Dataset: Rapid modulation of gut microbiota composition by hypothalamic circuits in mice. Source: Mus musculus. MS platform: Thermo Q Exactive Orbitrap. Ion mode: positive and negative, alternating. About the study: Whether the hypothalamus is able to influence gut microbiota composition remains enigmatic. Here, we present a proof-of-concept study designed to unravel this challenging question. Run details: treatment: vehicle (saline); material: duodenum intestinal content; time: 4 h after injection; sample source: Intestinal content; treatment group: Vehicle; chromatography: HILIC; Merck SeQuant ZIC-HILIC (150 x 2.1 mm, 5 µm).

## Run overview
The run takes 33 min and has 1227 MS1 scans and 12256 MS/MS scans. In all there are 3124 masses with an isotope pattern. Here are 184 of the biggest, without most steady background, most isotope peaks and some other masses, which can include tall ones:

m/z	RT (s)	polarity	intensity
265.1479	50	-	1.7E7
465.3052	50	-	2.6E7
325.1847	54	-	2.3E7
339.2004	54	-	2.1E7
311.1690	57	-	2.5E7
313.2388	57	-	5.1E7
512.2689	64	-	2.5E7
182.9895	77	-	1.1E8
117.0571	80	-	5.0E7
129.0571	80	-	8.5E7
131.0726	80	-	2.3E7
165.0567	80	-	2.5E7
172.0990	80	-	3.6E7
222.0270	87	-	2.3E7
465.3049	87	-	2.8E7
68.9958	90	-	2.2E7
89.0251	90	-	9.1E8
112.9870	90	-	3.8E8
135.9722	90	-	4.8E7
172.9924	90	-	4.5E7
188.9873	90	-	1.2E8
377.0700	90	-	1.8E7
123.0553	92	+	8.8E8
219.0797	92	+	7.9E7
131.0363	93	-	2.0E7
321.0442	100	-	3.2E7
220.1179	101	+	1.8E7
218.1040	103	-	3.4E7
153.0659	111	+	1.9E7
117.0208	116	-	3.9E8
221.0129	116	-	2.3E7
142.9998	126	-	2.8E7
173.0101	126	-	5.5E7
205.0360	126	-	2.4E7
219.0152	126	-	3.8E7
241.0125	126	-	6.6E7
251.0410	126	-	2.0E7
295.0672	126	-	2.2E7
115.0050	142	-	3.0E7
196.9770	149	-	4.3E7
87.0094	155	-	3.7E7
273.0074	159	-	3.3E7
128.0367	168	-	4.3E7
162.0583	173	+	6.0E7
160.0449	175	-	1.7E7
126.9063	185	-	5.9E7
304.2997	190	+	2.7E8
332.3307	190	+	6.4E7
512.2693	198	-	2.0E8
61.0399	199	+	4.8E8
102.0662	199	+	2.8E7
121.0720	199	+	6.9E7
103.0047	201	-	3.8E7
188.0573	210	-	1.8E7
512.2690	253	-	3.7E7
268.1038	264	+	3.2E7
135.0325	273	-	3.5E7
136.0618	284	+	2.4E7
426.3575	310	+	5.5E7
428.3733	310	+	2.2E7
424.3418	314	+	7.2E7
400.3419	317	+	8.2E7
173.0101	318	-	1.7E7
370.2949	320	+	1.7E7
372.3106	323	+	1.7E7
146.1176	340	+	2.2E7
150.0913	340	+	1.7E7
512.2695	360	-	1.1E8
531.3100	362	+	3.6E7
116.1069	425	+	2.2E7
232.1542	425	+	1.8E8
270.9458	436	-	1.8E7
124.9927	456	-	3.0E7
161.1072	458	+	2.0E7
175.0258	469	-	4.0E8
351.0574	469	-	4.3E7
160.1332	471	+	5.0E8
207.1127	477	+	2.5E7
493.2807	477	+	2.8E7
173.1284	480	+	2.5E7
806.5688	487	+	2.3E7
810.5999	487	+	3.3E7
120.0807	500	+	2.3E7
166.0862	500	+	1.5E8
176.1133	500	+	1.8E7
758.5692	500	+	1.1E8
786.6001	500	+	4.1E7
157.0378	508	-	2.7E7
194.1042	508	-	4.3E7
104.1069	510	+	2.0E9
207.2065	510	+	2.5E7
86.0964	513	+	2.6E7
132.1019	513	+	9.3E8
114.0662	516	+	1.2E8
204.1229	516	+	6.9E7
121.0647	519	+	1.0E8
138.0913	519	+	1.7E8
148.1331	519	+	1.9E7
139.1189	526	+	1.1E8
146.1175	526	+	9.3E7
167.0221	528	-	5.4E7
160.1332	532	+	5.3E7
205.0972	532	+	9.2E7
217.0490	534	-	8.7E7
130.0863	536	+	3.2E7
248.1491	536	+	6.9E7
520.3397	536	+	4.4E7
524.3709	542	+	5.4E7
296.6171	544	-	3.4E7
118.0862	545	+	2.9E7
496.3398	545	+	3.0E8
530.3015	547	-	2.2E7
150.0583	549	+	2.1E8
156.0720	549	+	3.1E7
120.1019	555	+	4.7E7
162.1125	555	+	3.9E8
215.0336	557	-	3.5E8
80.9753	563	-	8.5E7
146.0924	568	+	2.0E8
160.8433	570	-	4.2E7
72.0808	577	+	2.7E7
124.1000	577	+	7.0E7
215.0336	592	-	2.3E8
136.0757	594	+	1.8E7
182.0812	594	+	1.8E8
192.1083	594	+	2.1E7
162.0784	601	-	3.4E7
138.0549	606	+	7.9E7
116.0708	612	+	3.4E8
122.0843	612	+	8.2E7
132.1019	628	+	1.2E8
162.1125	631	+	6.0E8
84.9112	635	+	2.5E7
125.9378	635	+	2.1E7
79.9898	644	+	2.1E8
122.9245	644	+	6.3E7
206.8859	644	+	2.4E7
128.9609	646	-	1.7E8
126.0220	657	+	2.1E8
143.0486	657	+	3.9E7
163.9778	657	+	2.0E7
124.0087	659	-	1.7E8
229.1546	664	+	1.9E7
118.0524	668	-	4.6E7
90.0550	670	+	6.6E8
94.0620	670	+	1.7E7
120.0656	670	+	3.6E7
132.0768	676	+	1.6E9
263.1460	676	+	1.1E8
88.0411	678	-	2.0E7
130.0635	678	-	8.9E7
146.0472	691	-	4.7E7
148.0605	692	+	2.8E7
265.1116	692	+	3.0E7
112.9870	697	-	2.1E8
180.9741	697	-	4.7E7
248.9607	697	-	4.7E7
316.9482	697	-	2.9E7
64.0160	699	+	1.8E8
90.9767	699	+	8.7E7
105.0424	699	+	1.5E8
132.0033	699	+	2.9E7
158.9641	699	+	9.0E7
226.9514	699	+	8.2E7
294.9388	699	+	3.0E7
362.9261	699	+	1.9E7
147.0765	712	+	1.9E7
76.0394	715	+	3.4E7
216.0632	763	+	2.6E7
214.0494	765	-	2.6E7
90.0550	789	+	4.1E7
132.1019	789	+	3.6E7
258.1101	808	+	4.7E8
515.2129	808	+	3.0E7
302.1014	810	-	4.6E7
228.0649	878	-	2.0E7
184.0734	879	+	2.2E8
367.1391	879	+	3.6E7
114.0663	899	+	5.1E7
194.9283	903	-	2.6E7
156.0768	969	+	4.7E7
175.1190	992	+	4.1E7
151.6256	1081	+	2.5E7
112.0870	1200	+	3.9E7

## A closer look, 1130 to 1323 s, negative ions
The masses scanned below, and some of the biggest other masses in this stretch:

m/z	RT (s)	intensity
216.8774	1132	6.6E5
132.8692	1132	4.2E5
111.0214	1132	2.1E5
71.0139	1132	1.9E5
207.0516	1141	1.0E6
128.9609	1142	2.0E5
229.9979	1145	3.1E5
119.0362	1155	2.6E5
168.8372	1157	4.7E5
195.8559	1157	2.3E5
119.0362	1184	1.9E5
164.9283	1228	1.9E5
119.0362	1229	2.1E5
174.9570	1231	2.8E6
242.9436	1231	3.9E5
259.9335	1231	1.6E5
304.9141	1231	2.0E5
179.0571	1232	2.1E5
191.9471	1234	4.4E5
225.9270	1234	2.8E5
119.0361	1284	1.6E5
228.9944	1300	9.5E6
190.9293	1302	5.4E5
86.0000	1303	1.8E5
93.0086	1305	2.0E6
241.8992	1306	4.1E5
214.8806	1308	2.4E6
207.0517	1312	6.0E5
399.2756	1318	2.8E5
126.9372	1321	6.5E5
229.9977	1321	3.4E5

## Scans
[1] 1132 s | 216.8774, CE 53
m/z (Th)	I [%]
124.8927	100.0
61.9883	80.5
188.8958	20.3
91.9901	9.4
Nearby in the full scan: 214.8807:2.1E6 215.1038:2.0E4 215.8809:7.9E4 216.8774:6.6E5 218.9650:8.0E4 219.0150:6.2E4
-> Likely inorganic or metal-containing ion. (p = 0.80)

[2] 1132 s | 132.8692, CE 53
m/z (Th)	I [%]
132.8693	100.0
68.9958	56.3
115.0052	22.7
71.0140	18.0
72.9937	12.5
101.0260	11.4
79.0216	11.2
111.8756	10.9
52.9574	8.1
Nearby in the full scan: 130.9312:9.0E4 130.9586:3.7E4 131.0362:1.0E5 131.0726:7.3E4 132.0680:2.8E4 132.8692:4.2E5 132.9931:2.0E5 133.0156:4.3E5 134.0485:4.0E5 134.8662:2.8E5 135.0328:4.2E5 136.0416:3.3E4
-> No confident formula. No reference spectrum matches. The spectrum may be mixed.

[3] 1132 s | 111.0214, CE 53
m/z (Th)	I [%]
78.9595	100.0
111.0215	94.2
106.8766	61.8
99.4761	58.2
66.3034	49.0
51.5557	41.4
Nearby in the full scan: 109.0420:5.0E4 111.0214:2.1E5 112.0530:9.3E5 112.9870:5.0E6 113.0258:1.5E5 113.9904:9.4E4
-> Likely inorganic or metal-containing ion. This scan alone may not settle the call. (p = 0.78)

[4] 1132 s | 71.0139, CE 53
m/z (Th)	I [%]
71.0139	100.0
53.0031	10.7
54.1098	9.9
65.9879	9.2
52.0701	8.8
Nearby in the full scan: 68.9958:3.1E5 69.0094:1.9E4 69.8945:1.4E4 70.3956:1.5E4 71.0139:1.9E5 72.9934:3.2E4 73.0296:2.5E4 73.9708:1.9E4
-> C3H3O2-; most likely C3H4O2 as [M-H]-. No structure assigned.

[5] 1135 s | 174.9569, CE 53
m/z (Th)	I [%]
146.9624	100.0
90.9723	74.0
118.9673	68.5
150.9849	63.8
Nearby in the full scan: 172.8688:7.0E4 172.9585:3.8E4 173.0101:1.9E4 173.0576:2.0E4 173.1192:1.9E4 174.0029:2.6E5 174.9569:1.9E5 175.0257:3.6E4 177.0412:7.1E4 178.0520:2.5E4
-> Best ion formula, uncertain: C2H5ClO5P-. (p = 0.77).
Possible structures (probability):
- (2-chloro-2-hydroxyethyl) dihydrogen phosphate, O=P(O)(O)OCC(O)Cl as [M-H]- (0.07)
- Phosphonoacetate, O=C(O)CP(=O)(O)O as [M+Cl]- (0.04)
- something else (0.89)
Peaks:
- 118.9673 H5ClO3P- (C2O2 lost)
- 146.9624 CH5ClO4P- (CO lost)

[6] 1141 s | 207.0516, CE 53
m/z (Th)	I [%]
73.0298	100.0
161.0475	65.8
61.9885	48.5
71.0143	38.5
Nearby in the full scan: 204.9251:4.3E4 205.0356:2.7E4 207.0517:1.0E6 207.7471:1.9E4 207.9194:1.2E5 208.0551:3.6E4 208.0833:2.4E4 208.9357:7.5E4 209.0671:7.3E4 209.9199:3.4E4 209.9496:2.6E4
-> Best ion formula, uncertain: C7H11O7-. (p = 0.87).
Peaks:
- 71.0143 C3H3O2-
- 73.0298 C3H5O2-

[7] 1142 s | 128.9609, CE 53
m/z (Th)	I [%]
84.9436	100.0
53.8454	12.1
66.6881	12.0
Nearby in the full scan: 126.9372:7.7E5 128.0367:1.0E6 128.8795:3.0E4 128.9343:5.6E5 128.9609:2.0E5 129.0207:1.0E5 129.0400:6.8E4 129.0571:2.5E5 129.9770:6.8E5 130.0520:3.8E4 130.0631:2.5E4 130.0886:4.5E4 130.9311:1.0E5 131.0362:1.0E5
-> Likely inorganic or metal-containing ion. This scan alone may not settle the call. (p = 0.78) The spectrum may be mixed.

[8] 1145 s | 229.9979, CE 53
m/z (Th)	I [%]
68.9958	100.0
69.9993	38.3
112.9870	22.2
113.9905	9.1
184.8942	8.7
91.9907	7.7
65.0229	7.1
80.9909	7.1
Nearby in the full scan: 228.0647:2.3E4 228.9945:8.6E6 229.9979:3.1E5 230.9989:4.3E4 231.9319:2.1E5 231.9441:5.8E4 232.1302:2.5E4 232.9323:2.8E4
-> Best ion formula, uncertain: C4H3F6O4-. The selected precursor is its M+1 isotope peak. (p = 0.77)

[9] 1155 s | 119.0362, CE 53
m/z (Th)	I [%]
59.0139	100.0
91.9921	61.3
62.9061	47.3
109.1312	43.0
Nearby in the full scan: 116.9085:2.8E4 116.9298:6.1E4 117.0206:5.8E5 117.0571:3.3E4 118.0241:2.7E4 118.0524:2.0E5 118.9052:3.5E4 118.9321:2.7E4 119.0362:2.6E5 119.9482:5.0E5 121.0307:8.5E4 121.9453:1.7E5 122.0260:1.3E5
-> Best ion formula, uncertain: C5H3N4-. Some main peaks are unassigned, so the spectrum may be mixed.

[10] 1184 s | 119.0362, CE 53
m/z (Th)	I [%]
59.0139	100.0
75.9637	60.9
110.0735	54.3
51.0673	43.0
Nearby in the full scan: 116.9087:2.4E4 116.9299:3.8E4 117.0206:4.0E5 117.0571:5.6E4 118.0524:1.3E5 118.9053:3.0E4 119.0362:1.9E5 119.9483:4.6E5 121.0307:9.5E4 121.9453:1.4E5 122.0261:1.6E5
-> Best ion formula, uncertain: C5H3N4-. Some main peaks are unassigned, so the spectrum may be mixed.

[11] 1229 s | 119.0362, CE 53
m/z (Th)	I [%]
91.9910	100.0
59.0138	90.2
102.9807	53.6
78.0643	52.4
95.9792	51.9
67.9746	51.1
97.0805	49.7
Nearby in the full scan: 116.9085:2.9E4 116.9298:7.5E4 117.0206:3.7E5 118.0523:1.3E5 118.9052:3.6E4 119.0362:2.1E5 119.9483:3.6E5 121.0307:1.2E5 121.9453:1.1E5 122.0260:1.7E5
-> Best ion formula, uncertain: C5H3N4-. Some main peaks are unassigned, so the spectrum may be mixed.

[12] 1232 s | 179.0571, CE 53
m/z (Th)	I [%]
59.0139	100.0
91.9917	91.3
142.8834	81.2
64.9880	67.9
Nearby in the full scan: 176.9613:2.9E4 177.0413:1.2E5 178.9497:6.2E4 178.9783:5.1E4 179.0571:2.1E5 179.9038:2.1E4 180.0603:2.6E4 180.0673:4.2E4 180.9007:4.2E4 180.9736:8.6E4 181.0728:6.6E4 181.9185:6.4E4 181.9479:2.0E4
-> Best ion formula, uncertain: C7H7N4O2-.

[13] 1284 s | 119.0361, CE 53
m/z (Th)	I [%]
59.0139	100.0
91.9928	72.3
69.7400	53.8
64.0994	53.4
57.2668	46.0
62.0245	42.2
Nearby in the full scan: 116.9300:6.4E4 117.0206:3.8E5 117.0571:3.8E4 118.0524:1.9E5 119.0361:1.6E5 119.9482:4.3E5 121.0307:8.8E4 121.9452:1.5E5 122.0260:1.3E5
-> Best ion formula, uncertain: C5H3N4-. Some main peaks are unassigned, so the spectrum may be mixed.

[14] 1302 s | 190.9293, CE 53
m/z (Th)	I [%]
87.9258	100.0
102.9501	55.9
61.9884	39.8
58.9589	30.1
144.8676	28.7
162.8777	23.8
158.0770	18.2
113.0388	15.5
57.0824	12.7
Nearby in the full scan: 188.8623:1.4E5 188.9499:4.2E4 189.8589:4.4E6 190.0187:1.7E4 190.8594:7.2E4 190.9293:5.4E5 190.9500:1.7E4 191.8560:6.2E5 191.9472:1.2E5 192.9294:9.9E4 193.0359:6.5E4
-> Likely inorganic or metal-containing ion. (p = 0.80)

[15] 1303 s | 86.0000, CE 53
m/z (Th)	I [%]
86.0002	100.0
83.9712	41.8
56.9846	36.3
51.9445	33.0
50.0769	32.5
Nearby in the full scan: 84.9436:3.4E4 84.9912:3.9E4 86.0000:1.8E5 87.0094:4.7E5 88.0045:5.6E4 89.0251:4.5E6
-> Likely inorganic or metal-containing ion. (p = 0.65)

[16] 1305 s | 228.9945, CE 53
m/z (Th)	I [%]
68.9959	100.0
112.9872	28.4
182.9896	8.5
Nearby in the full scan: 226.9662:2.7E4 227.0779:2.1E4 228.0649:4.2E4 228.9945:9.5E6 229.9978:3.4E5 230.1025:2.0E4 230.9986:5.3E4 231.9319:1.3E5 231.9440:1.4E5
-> Best ion formula, uncertain: C4H3F6O4-. (p = 0.84).
Peaks:
- 68.9959 CF3-
- 182.9896 C3HF6O2- (CH2O2 lost)

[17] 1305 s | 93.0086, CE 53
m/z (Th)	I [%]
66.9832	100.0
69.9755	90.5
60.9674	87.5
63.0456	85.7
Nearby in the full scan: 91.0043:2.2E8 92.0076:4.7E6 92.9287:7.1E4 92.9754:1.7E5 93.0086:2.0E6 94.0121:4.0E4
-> Likely inorganic or metal-containing ion. (p = 0.65)

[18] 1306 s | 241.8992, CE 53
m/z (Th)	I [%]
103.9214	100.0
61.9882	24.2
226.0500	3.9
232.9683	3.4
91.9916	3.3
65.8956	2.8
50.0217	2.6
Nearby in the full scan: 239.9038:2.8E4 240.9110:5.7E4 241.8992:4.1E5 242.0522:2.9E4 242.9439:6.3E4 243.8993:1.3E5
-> Likely inorganic or metal-containing ion. This scan alone may not settle the call. (p = 0.78)

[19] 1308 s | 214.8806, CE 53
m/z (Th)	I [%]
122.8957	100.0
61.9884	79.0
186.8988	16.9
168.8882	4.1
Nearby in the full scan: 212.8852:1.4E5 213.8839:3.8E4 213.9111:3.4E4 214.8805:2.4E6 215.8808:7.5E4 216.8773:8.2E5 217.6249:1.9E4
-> Likely inorganic or metal-containing ion. (p = 0.80)

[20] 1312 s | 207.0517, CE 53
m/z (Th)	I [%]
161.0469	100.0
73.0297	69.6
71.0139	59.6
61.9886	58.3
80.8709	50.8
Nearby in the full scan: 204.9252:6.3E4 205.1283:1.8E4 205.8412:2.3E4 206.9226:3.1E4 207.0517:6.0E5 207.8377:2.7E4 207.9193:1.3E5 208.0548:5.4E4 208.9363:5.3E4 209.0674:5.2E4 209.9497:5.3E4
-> Best ion formula, uncertain: C8H15O2S2-. (p = 0.52).
Peaks:
- 71.0139 C3H3O2-
- 73.0297 C3H5O2-
- 161.0469 C7H13S2- (CH2O2 lost)

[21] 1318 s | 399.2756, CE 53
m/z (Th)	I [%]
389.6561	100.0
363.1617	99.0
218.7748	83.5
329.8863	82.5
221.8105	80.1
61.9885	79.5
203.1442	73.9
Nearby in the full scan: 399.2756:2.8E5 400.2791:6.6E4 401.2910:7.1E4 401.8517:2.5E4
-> Best ion formula, uncertain: C22H39O6-. Some main peaks are unassigned, so the spectrum may be mixed.

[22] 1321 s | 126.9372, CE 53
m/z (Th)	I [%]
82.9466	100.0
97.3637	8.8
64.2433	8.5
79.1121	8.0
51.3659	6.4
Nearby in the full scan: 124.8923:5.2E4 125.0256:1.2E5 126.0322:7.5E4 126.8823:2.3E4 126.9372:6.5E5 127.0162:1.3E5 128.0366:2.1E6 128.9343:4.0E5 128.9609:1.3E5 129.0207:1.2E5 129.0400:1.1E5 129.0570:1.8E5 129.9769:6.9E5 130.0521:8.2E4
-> Likely inorganic or metal-containing ion. This scan alone may not settle the call. (p = 0.78)

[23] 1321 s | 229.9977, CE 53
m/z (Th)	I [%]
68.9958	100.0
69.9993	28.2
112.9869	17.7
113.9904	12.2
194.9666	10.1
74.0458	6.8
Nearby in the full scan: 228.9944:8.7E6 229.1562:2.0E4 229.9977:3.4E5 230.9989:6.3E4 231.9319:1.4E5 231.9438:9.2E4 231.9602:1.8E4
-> Best ion formula, uncertain: C4H3F6O4-. The selected precursor is its M+1 isotope peak. (p = 0.79)

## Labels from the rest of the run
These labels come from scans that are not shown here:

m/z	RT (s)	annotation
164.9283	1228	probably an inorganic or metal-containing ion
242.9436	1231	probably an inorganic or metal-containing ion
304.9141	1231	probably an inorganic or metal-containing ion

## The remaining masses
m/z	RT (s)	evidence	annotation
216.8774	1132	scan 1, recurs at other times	probably an inorganic or metal-containing ion (perhaps background, or a peak's tail)
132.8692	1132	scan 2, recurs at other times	unknown (perhaps background, or a peak's tail)
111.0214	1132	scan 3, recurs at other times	probably an inorganic or metal-containing ion (perhaps background, or a peak's tail)
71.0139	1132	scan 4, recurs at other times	probably C3H4O2 [M-H]- (perhaps background, or a peak's tail)
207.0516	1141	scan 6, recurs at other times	tentatively C7H11O7- (perhaps background, or a peak's tail)
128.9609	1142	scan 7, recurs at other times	probably an inorganic or metal-containing ion (perhaps background, or a peak's tail)
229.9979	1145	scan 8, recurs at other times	perhaps an isotope peak of C4H3F6O4- (perhaps background, or a peak's tail)
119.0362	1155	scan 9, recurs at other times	tentatively C5H3N4- (the spectrum may be mixed) (perhaps background, or a peak's tail)
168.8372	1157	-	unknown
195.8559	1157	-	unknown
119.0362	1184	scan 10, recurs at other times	tentatively C5H3N4- (the spectrum may be mixed) (perhaps background, or a peak's tail)
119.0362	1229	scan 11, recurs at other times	tentatively C5H3N4- (the spectrum may be mixed) (perhaps background, or a peak's tail)
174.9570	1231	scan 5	tentatively C2H5ClO5P-
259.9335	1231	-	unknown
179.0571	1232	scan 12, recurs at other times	tentatively C7H7N4O2- (perhaps background, or a peak's tail)
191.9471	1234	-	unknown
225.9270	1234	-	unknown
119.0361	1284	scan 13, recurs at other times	tentatively C5H3N4- (the spectrum may be mixed) (perhaps background, or a peak's tail)
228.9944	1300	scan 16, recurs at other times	tentatively C4H3F6O4- (perhaps background, or a peak's tail)
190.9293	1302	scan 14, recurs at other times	probably an inorganic or metal-containing ion (perhaps background, or a peak's tail)
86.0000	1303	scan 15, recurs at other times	probably an inorganic or metal-containing ion (perhaps background, or a peak's tail)
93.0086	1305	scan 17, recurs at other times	probably an inorganic or metal-containing ion (perhaps background, or a peak's tail)
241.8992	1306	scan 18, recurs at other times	probably an inorganic or metal-containing ion (perhaps background, or a peak's tail)
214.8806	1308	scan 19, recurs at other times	probably an inorganic or metal-containing ion (perhaps background, or a peak's tail)
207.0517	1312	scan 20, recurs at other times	tentatively C8H15O2S2- (perhaps background, or a peak's tail)
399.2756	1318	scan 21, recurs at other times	tentatively C22H39O6- (the spectrum may be mixed) (perhaps background, or a peak's tail)
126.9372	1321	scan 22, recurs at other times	probably an inorganic or metal-containing ion (perhaps background, or a peak's tail)
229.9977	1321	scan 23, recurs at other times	perhaps an isotope peak of C4H3F6O4- (perhaps background, or a peak's tail)